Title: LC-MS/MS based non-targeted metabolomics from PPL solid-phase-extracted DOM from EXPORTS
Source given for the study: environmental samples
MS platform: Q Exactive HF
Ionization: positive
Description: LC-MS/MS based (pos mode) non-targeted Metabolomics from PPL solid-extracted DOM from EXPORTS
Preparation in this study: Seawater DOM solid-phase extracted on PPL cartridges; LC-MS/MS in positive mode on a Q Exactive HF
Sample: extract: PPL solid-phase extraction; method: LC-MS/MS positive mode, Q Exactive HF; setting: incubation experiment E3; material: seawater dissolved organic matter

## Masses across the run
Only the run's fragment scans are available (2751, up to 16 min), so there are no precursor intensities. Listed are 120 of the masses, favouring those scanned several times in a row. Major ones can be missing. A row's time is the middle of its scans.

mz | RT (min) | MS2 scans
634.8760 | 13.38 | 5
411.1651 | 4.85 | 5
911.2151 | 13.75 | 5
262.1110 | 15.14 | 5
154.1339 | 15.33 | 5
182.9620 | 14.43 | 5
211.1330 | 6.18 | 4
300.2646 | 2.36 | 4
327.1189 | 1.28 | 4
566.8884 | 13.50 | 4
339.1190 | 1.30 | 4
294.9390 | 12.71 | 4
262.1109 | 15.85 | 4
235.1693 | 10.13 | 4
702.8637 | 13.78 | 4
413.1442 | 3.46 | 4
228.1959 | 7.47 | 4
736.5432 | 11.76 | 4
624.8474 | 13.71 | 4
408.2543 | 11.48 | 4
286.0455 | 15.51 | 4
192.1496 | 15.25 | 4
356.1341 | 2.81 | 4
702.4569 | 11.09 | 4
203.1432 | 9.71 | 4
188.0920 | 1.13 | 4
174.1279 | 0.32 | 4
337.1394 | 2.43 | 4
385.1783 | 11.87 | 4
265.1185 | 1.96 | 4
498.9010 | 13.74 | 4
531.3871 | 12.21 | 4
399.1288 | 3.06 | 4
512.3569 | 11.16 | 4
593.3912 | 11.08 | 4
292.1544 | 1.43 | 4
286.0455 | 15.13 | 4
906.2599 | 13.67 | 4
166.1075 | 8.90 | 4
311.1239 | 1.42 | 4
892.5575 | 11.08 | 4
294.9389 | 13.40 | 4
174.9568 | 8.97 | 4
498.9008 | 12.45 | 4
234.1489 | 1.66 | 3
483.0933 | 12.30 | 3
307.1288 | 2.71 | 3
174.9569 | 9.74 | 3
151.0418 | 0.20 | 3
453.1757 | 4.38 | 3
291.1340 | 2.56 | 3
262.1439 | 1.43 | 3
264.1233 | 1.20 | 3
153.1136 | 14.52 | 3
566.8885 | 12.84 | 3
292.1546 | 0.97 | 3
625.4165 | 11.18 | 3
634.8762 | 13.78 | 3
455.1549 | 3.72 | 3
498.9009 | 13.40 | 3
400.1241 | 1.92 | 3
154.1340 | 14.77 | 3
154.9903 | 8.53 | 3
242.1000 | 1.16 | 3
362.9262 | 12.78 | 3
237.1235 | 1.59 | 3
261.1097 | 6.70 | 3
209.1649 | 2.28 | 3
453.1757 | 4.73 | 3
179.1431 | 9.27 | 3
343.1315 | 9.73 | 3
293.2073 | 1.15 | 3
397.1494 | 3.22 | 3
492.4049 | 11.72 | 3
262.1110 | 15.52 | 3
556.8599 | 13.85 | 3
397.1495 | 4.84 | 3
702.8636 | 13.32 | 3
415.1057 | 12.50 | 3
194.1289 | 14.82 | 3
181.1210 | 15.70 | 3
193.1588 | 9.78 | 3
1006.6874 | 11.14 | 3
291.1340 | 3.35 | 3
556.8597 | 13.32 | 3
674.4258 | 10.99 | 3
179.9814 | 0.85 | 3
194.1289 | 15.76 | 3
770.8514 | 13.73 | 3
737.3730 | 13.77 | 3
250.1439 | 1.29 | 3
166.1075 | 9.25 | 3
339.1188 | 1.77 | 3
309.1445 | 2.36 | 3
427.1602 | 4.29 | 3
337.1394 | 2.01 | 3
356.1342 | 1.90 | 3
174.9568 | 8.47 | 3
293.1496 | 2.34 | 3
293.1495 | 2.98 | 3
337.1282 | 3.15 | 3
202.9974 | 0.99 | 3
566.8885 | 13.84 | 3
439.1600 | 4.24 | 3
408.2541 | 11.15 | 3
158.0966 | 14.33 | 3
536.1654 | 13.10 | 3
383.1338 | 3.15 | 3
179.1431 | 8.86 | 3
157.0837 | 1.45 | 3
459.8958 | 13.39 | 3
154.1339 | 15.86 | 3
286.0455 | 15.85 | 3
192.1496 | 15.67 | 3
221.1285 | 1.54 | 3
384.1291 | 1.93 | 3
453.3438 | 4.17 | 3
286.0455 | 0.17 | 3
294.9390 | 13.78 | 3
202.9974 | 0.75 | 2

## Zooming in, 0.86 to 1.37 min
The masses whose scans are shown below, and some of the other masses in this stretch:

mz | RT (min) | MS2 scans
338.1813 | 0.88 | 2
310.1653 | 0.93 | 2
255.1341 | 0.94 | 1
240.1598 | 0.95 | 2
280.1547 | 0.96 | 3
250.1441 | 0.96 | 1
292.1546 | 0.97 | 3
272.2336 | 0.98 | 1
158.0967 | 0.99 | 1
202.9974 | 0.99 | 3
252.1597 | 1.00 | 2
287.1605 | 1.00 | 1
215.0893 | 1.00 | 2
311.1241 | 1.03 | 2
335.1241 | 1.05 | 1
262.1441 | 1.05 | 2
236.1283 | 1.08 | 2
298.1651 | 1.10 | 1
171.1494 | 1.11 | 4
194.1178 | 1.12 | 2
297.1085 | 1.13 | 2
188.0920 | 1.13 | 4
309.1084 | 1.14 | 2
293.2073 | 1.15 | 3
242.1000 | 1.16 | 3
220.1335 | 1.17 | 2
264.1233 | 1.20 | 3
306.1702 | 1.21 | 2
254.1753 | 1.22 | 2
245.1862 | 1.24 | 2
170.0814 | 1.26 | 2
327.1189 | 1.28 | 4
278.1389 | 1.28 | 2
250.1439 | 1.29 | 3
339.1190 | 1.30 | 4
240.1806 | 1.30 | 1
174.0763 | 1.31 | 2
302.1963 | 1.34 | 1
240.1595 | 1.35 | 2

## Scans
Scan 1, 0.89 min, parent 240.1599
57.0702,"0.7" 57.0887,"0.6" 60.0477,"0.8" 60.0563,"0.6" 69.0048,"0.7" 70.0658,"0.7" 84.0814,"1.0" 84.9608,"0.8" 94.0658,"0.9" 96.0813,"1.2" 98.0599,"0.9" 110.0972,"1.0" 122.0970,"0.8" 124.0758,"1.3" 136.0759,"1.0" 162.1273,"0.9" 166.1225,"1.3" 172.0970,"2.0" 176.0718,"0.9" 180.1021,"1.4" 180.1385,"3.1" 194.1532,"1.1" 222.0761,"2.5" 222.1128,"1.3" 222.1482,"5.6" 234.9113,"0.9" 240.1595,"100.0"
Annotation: Tentative composition C13H22NO3+.
Assigned peaks: 57.0702 C4H9+; 70.0658 C4H8N+; 84.0814 C5H10N+; 94.0658 C6H8N+; 96.0813 C6H10N+; 98.0599 C5H8NO+; 110.0972 C7H12N+; 122.0970 C8H12N+; 124.0758 C7H10NO+; 136.0759 C8H10NO+; 162.1273 C11H16N+ (C2H6O3 lost); 166.1225 C10H16NO+ (C3H6O2 lost); 172.0970 C8H14NO3+ (C5H8 lost); 180.1021 C10H14NO2+ (C3H8O lost); 180.1385 C11H18NO+ (C2H4O2 lost); 240.1595 C13H22NO3+ precursor

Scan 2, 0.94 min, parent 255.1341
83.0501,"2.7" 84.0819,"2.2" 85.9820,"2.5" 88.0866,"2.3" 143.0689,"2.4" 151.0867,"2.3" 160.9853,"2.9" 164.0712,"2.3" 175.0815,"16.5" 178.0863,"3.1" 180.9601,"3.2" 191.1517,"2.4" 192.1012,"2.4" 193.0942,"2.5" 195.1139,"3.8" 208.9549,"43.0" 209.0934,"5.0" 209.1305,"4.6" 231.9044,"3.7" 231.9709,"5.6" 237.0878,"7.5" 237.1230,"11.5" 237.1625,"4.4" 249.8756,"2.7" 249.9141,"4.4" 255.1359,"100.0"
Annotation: Tentative composition C12H19N2O4+. The call may need more than this one scan.

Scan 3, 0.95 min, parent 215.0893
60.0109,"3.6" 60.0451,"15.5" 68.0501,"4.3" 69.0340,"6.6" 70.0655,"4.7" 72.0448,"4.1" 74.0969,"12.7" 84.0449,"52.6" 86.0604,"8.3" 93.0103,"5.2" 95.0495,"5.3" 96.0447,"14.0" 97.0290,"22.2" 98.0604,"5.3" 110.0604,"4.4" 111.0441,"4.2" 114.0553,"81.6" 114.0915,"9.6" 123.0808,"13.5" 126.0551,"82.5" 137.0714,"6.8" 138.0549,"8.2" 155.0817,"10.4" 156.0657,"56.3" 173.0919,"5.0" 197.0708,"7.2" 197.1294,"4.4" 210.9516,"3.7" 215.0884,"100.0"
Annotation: Low-mass fragments fit 156.0657 C7H10NO3+, 155.0817 C7H11N2O2+, 138.0549 C7H8NO2+, 137.0714 C7H9N2O+, 110.0604 C6H8NO+, 98.0604 C5H8NO+, 96.0447 C5H6NO+, 86.0604 C4H8NO+, 84.0449 C4H6NO+, 70.0655 C4H8N+, 68.0501 C4H6N+, 60.0451 C2H6NO+. Possible markers: 84.0449 (glutamate or glutamine fragment).

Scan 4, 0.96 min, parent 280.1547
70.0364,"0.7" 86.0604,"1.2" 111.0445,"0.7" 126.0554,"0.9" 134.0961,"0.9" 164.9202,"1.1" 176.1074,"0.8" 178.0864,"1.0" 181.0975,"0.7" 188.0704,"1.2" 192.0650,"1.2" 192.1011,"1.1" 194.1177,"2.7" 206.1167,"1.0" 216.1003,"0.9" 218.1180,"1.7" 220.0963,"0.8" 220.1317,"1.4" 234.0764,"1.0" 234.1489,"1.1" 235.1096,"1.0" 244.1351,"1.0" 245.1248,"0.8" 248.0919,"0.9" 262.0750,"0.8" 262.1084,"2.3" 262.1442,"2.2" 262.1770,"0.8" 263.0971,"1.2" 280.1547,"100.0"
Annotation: The ion is C15H22NO4+.

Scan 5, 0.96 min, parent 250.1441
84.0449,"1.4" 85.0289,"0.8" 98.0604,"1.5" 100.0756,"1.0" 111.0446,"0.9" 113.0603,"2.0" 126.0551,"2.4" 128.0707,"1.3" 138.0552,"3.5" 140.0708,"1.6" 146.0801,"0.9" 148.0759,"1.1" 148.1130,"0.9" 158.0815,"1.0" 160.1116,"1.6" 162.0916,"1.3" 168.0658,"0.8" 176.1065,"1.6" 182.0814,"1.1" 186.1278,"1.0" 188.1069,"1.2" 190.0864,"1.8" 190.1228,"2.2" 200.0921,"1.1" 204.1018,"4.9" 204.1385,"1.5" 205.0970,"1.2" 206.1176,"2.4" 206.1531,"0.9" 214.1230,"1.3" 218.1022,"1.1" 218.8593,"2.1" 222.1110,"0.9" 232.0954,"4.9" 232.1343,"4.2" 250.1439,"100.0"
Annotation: The ion is C14H20NO3+.
Assigned peaks: 84.0449 C4H6NO+; 85.0289 C4H5O2+; 98.0604 C5H8NO+; 100.0756 C5H10NO+; 111.0446 C6H7O2+; 113.0603 C6H9O2+; 126.0551 C6H8NO2+; 128.0707 C6H10NO2+; 138.0552 C7H8NO2+; 140.0708 C7H10NO2+; 148.0759 C9H10NO+; 148.1130 C10H14N+; 158.0815 C7H12NO3+ (C7H8 lost); 160.1116 C11H14N+ (C3H6O3 lost); 162.0916 C10H12NO+ (C4H8O2 lost); 168.0658 C8H10NO3+ (C6H10 lost); 182.0814 C9H12NO3+ (C5H8 lost); 186.1278 C13H16N+ (CH2O2 + H2O lost); 188.1069 C12H14NO+ (C2H6O2 lost); 190.0864 C11H12NO2+ (C3H8O lost); 190.1228 C12H16NO+ (C2H4O2 lost); 204.1018 C12H14NO2+ (C2H6O lost); 204.1385 C13H18NO+ (CH2O2 lost); 206.1176 C12H16NO2+ (C2H4O lost); 214.1230 C14H16NO+ (2 H2O lost); 232.1343 C14H18NO2+ (H2O lost); 250.1439 C14H20NO3+ precursor

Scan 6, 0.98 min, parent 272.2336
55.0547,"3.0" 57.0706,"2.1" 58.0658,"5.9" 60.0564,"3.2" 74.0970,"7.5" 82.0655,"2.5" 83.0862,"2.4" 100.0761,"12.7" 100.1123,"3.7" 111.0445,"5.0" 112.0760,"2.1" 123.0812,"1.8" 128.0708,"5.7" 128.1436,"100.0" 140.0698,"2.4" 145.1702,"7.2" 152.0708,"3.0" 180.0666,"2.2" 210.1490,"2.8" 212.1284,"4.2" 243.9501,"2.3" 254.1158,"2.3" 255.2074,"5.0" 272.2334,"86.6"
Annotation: The ion is C14H30N3O2+.
Assigned peaks: 58.0658 C3H8N+; 74.0970 C4H12N+; 100.0761 C5H10NO+; 111.0445 C6H7O2+; 128.0708 C6H10NO2+; 128.1436 C8H18N+; 145.1702 C8H21N2+; 255.2074 C14H27N2O2+ (NH3 lost); 272.2334 C14H30N3O2+ precursor

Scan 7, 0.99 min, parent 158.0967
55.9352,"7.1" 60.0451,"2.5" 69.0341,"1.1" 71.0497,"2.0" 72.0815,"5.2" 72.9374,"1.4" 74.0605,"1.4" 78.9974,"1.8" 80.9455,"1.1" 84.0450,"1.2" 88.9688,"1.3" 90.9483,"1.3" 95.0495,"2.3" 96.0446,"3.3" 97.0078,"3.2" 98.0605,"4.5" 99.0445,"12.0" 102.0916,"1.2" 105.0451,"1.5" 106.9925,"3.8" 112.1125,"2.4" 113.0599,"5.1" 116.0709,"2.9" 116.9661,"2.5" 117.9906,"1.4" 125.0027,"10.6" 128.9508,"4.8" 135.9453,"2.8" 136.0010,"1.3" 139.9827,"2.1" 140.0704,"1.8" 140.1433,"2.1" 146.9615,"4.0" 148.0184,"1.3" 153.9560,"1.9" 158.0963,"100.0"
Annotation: Unknown.

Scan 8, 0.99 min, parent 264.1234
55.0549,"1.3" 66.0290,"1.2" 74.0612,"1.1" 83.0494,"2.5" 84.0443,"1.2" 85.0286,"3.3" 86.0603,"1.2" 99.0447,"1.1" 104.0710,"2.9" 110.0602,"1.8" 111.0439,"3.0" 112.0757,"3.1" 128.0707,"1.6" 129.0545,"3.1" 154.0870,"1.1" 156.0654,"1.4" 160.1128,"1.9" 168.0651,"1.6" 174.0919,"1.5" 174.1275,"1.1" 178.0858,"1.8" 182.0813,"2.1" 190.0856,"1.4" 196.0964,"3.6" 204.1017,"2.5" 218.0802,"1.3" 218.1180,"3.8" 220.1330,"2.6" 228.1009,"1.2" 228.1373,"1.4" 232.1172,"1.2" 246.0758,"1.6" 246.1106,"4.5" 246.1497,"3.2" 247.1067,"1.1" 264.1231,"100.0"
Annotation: Tentative composition C14H18NO4+.
Assigned peaks: 55.0549 C4H7+; 74.0612 C3H8NO+; 83.0494 C5H7O+; 84.0443 C4H6NO+; 85.0286 C4H5O2+; 86.0603 C4H8NO+; 99.0447 C5H7O2+; 104.0710 C4H10NO2+; 110.0602 C6H8NO+; 111.0439 C6H7O2+; 112.0757 C6H10NO+; 128.0707 C6H10NO2+; 129.0545 C6H9O3+; 154.0870 C8H12NO2+; 156.0654 C7H10NO3+; 160.1128 C11H14N+; 168.0651 C8H10NO3+ (C6H8O lost); 174.0919 C11H12NO+ (C3H6O3 lost); 174.1275 C12H16N+ (C2H2O4 lost); 182.0813 C9H12NO3+ (C5H6O lost); 204.1017 C12H14NO2+ (C2H4O2 lost); 218.1180 C13H16NO2+ (CH2O2 lost); 220.1330 C13H18NO2+ (CO2 lost); 264.1231 C14H18NO4+ precursor

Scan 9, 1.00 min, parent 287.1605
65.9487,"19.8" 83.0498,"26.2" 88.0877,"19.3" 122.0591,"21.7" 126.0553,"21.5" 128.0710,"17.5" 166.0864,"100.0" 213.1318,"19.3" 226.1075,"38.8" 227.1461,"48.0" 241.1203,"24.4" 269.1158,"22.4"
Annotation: Tentative composition C13H23N2O5+. A better scan would help confirm this.
Assigned peaks: 83.0498 C5H7O+; 126.0553 C6H8NO2+; 128.0710 C6H10NO2+; 166.0864 C9H12NO2+; 226.1075 C11H16NO4+ (C2H7NO lost)

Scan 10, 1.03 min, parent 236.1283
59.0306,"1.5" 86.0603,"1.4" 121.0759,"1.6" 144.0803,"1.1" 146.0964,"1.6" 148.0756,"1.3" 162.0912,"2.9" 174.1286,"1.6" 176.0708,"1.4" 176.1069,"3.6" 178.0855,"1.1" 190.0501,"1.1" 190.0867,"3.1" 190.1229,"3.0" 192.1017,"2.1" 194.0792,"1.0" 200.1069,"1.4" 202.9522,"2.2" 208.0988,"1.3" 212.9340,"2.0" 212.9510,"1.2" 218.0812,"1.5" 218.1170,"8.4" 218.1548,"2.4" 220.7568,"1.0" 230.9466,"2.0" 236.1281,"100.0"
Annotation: The ion is C13H18NO3+.

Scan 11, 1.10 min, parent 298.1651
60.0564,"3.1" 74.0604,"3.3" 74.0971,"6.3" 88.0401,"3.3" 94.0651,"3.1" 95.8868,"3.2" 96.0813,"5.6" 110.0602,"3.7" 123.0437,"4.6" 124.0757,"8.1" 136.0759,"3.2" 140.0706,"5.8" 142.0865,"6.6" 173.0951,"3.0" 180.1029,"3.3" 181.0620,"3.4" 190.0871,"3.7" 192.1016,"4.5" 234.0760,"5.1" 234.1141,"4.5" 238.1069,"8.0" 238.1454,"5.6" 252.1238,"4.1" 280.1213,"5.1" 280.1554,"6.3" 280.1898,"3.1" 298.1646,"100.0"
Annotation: The ion is C15H24NO5+. This ion alone may not settle the call.
Assigned peaks: 74.0604 C3H8NO+; 74.0971 C4H12N+; 88.0401 C3H6NO2+; 94.0651 C6H8N+; 96.0813 C6H10N+; 110.0602 C6H8NO+; 123.0437 C7H7O2+; 124.0757 C7H10NO+; 136.0759 C8H10NO+; 140.0706 C7H10NO2+; 142.0865 C7H12NO2+; 180.1029 C10H14NO2+; 192.1016 C11H14NO2+; 234.1141 C13H16NO3+; 238.1454 C13H20NO3+ (C2H4O2 lost); 252.1238 C13H18NO4+ (C2H6O lost); 280.1554 C15H22NO4+ (H2O lost); 298.1646 C15H24NO5+ precursor

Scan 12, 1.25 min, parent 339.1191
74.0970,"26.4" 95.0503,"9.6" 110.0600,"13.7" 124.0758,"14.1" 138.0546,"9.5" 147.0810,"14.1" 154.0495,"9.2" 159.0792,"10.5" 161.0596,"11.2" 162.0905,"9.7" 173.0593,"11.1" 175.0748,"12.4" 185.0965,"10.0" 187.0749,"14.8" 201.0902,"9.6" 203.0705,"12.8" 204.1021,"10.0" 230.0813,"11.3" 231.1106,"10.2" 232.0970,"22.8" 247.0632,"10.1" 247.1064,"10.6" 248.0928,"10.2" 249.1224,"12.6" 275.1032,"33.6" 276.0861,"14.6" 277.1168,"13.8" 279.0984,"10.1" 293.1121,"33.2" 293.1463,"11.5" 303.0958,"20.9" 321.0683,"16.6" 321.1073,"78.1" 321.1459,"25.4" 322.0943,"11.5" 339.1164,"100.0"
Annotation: Precursor loses NH3 to 322.0943, C2H4O2 to 279.0984, CH2O2 + H2O to 275.1032. Low-mass fragments fit 124.0758 C7H10NO+, 110.0600 C6H8NO+, 74.0970 C4H12N+.

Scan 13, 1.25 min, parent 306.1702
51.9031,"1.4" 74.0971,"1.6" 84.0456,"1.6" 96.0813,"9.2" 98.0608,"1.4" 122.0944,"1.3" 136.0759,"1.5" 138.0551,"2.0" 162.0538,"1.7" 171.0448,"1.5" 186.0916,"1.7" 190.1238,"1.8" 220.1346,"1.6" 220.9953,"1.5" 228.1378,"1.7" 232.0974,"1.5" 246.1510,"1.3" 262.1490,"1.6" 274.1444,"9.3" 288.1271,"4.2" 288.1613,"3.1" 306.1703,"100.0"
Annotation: C17H24NO4+; most likely C17H23NO4 as [M+H]+. No structure assigned.
Structure candidates, most likely first: 9% C=CCON=C(CCC)C1C(=O)CC(C)(C)C(C(=O)OC)C1=O as [M+H-H2O]+; 4% COCCCCN1C(=O)C(C)(C)Cc2ccc(C(=O)O)cc21 as [M+H]+; 3% COC(=O)CC1(CO)CCN(CCCc2ccccc2)C1=O as [M+H]+; 84% other
Assigned peaks: 74.0971 C4H12N+; 84.0456 C4H6NO+; 96.0813 C6H10N+; 98.0608 C5H8NO+; 136.0759 C8H10NO+; 138.0551 C7H8NO2+; 186.0916 C12H12NO+; 190.1238 C12H16NO+; 220.1346 C13H18NO2+ (C4H6O2 lost); 232.0974 C13H14NO3+ (C4H10O lost); 274.1444 C16H20NO3+ (CH4O lost); 288.1613 C17H22NO3+ (H2O lost); 306.1703 C17H24NO4+ precursor

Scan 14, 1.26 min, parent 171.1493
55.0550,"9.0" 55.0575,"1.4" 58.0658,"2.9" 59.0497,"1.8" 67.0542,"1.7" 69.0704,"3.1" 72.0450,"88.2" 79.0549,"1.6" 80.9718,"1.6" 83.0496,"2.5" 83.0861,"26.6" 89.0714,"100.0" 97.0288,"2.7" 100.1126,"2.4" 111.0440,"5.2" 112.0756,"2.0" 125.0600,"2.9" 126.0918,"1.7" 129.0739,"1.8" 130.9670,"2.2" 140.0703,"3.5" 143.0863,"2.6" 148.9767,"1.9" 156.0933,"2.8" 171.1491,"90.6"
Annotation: C9H19N2O+; most likely C9H18N2O as [M+H]+. No structure assigned.
Structure candidates for C9H18N2O [M+H]+, most likely first: 14% 3-Cyclohexyl-1,1-dimethylurea, CN(C)C(=O)NC1CCCCC1; 86% other
Assigned peaks: 55.0550 C4H7+; 72.0450 C3H6NO+ (C6H13N lost); 83.0861 C6H11+ (C3H8N2O lost); 89.0714 C3H9N2O+ (C6H10 lost); 171.1491 C9H19N2O+ precursor

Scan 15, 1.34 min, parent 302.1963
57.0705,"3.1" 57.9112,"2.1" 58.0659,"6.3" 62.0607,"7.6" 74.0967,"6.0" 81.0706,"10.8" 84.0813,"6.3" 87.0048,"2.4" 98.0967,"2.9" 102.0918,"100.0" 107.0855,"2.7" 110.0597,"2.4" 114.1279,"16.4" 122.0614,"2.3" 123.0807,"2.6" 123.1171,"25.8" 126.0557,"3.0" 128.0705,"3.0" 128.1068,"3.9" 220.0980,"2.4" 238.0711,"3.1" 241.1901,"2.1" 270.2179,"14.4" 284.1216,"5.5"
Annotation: [M+H]+ of C15H27NO5; best candidate, uncertain: CC1(C)CC(OC(=O)CCC(=O)O)CC(C)(C)N1CCO.
Structure candidates for C15H27NO5 [M+H]+, most likely first: 61% CC1(C)CC(OC(=O)CCC(=O)O)CC(C)(C)N1CCO; 5% CC1(C)CC(O)CC(C)(C)N1CCOC(=O)CCC(=O)O; 4% CCON1C(C)(C)CC(OC(=O)CCC(=O)O)CC1(C)C; 3% CC(O)N1C(C)(C)CC(OC(=O)CCC(=O)O)CC1(C)C; 27% other
Assigned peaks: 58.0659 C3H8N+; 62.0607 C2H8NO+; 74.0967 C4H12N+; 81.0706 C6H9+; 84.0813 C5H10N+; 102.0918 C5H12NO+; 114.1279 C7H16N+; 123.1171 C9H15+

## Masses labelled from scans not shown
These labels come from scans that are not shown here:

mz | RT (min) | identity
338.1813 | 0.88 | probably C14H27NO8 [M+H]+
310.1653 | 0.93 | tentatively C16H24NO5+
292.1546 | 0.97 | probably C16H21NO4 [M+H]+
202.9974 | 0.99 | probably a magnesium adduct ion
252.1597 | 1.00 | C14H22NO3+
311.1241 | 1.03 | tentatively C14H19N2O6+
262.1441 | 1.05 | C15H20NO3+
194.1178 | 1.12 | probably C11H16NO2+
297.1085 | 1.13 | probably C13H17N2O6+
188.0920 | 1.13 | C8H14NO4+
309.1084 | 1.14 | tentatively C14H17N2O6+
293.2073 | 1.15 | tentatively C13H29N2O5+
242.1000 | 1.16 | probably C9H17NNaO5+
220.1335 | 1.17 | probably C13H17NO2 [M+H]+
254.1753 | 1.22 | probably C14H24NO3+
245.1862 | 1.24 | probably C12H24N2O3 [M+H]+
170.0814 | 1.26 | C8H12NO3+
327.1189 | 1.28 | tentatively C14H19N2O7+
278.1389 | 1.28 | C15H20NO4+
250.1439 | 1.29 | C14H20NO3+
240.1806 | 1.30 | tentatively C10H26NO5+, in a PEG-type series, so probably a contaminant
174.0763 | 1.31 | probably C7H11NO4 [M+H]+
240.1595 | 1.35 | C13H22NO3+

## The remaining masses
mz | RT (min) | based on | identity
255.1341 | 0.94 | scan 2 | tentatively C12H19N2O4+
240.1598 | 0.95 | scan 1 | tentatively C13H22NO3+
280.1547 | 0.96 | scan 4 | probably C15H22NO4+
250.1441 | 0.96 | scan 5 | C14H20NO3+
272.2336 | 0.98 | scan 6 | C14H30N3O2+
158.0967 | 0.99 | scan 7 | unknown
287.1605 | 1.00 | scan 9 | tentatively C13H23N2O5+
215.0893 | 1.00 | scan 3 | unknown
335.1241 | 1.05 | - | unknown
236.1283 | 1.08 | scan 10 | probably C13H18NO3+
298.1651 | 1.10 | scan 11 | probably C15H24NO5+
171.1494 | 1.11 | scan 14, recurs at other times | probably C9H18N2O [M+H]+ (perhaps background, or a peak's tail)
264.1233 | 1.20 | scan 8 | tentatively C14H18NO4+
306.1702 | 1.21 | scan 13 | probably C17H23NO4 [M+H]+
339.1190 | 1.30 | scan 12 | unknown
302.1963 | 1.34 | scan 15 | tentatively CC1(C)CC(OC(=O)CCC(=O)O)CC(C)(C)N1CCO, C15H27NO5 [M+H]+, usually a lab contaminant